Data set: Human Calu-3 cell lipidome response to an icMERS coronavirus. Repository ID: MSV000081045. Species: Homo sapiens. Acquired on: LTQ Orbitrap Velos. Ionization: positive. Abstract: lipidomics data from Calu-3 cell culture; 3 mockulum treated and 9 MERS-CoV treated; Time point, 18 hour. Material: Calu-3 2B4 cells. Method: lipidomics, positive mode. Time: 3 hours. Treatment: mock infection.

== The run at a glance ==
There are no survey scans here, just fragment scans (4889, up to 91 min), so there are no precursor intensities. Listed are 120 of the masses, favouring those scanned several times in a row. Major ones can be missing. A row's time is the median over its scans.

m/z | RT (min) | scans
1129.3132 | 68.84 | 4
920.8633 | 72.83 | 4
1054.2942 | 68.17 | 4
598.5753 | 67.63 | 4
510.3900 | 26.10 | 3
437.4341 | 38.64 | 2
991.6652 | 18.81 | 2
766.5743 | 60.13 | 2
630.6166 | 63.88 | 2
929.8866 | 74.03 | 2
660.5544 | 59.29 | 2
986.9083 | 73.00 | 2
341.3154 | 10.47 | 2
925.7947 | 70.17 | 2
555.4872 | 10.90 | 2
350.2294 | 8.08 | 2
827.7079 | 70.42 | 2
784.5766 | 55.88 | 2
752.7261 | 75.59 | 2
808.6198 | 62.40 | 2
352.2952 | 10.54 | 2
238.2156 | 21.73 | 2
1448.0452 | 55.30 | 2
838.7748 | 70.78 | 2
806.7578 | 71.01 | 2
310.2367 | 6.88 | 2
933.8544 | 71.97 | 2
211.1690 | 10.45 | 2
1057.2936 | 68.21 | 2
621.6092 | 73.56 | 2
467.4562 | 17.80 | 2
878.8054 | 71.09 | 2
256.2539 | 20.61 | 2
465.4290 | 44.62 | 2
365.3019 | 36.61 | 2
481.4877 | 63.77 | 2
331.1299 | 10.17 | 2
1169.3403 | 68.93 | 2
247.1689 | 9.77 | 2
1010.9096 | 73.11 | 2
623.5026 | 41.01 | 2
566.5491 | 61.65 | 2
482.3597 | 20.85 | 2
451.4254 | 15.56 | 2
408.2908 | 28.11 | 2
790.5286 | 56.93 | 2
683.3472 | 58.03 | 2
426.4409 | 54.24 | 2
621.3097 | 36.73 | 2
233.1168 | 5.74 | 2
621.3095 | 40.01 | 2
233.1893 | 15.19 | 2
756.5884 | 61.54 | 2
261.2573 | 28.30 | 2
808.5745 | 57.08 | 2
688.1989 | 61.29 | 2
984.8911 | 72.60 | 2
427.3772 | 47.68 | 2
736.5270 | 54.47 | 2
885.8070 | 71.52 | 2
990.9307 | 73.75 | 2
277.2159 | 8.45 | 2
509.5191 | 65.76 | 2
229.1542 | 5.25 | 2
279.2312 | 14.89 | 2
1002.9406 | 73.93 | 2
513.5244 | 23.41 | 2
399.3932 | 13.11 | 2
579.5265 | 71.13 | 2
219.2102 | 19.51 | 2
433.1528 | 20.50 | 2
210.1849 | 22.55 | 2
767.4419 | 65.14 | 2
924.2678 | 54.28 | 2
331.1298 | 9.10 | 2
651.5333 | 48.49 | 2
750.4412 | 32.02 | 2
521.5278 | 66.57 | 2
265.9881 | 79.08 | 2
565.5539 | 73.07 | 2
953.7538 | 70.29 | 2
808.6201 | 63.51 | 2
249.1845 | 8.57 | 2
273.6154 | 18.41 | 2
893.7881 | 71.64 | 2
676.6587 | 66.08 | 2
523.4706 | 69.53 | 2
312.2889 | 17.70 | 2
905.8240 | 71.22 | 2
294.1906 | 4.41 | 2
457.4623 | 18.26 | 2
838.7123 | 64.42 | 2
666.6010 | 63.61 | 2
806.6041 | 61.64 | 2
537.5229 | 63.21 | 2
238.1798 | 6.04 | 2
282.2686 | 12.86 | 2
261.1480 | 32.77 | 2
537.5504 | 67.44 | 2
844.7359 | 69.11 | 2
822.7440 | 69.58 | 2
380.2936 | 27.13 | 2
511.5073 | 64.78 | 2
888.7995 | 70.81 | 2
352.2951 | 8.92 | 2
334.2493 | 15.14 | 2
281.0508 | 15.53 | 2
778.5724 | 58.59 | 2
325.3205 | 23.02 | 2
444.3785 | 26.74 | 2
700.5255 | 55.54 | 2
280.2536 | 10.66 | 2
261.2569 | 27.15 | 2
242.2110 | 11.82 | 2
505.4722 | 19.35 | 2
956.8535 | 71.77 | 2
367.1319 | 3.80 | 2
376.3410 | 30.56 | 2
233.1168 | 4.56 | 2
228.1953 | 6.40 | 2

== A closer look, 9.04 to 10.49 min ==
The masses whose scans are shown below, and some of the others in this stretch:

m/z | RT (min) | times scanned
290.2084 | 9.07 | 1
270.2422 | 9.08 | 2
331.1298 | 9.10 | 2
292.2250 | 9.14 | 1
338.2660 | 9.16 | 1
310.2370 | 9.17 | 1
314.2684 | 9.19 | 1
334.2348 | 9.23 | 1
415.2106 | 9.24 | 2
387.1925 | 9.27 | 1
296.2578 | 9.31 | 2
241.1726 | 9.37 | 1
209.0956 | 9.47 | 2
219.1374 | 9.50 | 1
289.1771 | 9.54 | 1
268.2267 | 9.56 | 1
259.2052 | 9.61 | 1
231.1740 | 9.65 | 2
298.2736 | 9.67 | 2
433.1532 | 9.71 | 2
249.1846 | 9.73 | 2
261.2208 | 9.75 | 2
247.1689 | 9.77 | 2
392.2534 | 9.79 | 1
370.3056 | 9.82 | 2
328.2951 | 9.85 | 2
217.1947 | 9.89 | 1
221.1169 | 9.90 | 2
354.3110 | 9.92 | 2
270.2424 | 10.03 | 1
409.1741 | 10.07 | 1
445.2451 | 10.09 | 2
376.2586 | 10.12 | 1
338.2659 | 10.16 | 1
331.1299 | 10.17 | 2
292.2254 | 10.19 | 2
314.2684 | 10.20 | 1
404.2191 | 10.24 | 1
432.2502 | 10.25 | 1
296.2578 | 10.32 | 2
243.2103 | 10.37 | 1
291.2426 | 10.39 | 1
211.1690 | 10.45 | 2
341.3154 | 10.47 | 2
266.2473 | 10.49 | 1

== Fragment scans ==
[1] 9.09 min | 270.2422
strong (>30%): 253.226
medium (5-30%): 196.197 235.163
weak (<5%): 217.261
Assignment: Ion formula C16H32NO2+; adduct and structure open. Some main peaks are unassigned, so the spectrum may be mixed.

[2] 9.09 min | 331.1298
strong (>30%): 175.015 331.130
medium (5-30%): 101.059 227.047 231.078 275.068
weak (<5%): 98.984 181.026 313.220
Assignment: Ion formula probably C15H24O6P+. Confidence 0.50.
Annotated peaks: 331.130: C15H24O6P+ (precursor); 275.068: C11H16O6P+ (loss of C4H8); 231.078: C10H16O4P+; 227.047: C10H12O4P+; 175.015: C6H8O4P+; 101.059: C5H9O2+
Possible structures for C15H23O6P [M+H]+ (probability): 15% CCCCOP(=O)(OCC1(CO)COC1)Oc1ccccc1 (in silico); 85% something else

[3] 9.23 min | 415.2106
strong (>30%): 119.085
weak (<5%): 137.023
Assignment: Ion formula probably C24H31O6+. Confidence 0.71.
Annotated peaks: 119.085: C9H11+
Possible structures for C24H30O6 [M+H]+ (probability): 17% Dimethyldibenzylidene sorbitol, Cc1ccc(C2OC3COC(c4ccc(C)c(C)c4)OC3C(C(O)CO)O2)cc1C; 7% CCc1ccc(C2OC3COC(c4ccc(CC)cc4)OC3C(C(O)CO)O2)cc1; 76% something else

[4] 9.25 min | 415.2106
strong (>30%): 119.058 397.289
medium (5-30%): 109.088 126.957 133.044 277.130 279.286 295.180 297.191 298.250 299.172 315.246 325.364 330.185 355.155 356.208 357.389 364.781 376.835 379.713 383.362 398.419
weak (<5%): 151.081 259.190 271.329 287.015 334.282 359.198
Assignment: Ion formula probably C24H31O6+. A better scan would help confirm this. Some main peaks are unassigned, so the spectrum may be mixed.

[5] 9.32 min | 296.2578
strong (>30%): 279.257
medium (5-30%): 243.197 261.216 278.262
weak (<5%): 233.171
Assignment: Ion formula C18H34NO2+; adduct and structure open. A better scan would help confirm this.

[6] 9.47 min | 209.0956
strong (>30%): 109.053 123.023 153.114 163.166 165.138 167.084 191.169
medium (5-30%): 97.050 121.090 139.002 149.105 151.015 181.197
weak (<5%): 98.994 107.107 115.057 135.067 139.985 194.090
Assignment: Ion formula C15H13O+; adduct and structure open. A better scan would help confirm this. Some main peaks are unassigned, so the spectrum may be mixed.

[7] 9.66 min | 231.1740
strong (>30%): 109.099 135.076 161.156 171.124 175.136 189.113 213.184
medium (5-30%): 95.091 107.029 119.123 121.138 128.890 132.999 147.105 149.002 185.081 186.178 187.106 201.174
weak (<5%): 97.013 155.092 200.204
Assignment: Ion formula C16H23O+; adduct and structure open. A better scan would help confirm this. Some main peaks are unassigned, so the spectrum may be mixed.

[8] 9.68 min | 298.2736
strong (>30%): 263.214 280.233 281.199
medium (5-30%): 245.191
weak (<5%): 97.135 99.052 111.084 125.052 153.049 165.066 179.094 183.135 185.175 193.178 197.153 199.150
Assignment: Ion formula C18H36NO2+; adduct and structure open. A better scan would help confirm this. Some main peaks are unassigned, so the spectrum may be mixed.

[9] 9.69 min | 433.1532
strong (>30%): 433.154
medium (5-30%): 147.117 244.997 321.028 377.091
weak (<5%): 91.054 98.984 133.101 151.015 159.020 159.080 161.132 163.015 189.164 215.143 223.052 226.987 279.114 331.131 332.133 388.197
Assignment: Losses from the precursor: C4H8 to 377.091. By mass alone: 147.117 C11H15+. Tentative formulas, best first: C19H31O7P2+, score 0.27. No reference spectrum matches.

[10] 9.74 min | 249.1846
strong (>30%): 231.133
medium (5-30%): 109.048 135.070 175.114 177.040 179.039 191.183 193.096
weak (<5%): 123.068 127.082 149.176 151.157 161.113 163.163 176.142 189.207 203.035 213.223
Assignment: Ion formula C16H25O2+; adduct and structure open. A better scan would help confirm this. Some main peaks are unassigned, so the spectrum may be mixed.

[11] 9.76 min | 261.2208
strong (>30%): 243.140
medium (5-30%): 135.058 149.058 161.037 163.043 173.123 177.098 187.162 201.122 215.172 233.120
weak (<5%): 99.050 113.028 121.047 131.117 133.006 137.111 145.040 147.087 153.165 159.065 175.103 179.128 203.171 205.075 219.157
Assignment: Ion formula C18H29O+; adduct and structure open. A better scan would help confirm this. Some main peaks are unassigned, so the spectrum may be mixed.

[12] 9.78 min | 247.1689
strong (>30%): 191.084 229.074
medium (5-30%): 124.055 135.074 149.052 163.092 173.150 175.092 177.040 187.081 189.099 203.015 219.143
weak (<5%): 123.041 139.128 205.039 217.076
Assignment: Ion formula C16H23O2+; adduct and structure open. A better scan would help confirm this. Some main peaks are unassigned, so the spectrum may be mixed.

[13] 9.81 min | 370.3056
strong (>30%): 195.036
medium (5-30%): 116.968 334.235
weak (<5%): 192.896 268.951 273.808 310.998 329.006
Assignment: Ion formula probably C20H40N3O3+. Another ion of the same compound would help confirm this. Some main peaks are unassigned, so the spectrum may be mixed.

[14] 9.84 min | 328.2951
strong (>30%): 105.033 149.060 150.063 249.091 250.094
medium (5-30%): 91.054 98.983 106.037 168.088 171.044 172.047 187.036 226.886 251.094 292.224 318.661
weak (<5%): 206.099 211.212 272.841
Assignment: By mass alone: 91.054 C7H7+. No confident formula. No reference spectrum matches.

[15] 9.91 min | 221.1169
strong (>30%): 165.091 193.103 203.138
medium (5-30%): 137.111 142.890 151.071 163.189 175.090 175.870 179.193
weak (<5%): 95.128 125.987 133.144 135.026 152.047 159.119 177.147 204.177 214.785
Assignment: Likely formula C13H16O3 ([M+H]+, ion C13H17O3+). Some main peaks are unassigned, so the spectrum may be mixed.

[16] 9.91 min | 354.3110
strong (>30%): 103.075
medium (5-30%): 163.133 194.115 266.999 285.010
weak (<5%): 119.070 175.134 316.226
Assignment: Likely siloxane background ion. A better scan would help confirm this. Confidence 0.93.

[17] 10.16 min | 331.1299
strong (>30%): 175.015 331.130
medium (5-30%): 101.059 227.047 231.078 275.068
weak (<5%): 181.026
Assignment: Ion formula probably C15H24O6P+. Confidence 0.50.
Annotated peaks: 331.130: C15H24O6P+ (precursor); 275.068: C11H16O6P+ (loss of C4H8); 231.078: C10H16O4P+; 227.047: C10H12O4P+; 175.015: C6H8O4P+; 101.059: C5H9O2+
Possible structures for C15H23O6P [M+H]+ (probability): 15% CCCCOP(=O)(OCC1(CO)COC1)Oc1ccccc1 (in silico); 85% something else

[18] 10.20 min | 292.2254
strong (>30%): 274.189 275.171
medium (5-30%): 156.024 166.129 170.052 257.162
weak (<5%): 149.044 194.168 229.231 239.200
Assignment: Ion formula C18H30NO2+; adduct and structure open. A better scan would help confirm this. Some main peaks are unassigned, so the spectrum may be mixed.

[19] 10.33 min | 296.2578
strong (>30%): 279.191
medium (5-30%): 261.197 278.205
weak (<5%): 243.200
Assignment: Ion formula C18H34NO2+; adduct and structure open. A better scan would help confirm this. Some main peaks are unassigned, so the spectrum may be mixed.

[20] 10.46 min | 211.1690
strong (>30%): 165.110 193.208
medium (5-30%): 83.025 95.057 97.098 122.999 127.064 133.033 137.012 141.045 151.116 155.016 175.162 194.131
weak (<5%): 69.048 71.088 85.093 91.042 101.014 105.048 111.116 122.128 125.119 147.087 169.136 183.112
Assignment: Ion formula C13H23O2+; adduct and structure open. A better scan would help confirm this. Some main peaks are unassigned, so the spectrum may be mixed.

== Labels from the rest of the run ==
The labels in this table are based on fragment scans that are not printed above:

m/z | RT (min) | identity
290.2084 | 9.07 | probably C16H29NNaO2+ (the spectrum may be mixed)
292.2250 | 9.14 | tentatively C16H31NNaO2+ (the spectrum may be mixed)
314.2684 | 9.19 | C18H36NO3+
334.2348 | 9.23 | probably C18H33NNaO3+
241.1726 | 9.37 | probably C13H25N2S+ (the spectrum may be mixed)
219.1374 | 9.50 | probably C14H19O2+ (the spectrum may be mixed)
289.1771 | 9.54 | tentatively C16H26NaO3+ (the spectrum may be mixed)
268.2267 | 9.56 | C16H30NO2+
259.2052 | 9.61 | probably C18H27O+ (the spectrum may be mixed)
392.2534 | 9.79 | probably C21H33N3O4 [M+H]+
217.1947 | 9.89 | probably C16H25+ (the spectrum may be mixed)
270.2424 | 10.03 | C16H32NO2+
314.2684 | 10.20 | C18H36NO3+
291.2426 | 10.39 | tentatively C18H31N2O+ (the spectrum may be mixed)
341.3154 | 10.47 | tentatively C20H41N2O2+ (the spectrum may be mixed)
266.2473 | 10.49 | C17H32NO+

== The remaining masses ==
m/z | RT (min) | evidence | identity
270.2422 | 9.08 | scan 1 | probably C16H32NO2+ (the spectrum may be mixed)
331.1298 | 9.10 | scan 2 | tentatively C15H24O6P+
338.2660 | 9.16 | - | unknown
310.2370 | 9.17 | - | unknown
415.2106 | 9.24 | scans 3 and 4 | tentatively C24H31O6+
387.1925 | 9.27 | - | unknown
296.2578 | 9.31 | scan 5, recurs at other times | probably C18H34NO2+ (perhaps background, or a peak's tail)
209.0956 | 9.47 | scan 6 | probably C15H13O+ (the spectrum may be mixed)
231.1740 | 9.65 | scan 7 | probably C16H23O+ (the spectrum may be mixed)
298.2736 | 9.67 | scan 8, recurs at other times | probably C18H36NO2+ (the spectrum may be mixed) (perhaps background, or a peak's tail)
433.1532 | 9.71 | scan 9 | unknown
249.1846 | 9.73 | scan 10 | probably C16H25O2+ (the spectrum may be mixed)
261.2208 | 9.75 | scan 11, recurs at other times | probably C18H29O+ (the spectrum may be mixed) (perhaps background, or a peak's tail)
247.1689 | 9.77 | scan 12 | probably C16H23O2+ (the spectrum may be mixed)
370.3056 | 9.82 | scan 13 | tentatively C20H40N3O3+ (the spectrum may be mixed)
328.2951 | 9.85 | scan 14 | unknown
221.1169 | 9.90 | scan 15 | probably C13H16O3 [M+H]+ (the spectrum may be mixed)
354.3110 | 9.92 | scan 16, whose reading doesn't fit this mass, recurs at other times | unknown (perhaps background, or a peak's tail)
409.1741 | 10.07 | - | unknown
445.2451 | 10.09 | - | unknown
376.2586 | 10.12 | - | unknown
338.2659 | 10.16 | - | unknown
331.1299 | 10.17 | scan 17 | tentatively C15H24O6P+
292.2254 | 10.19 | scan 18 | probably C18H30NO2+ (the spectrum may be mixed)
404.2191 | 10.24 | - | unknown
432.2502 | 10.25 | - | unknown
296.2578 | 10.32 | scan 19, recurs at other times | probably C18H34NO2+ (the spectrum may be mixed) (perhaps background, or a peak's tail)
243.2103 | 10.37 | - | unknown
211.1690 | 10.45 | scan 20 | probably C13H23O2+ (the spectrum may be mixed)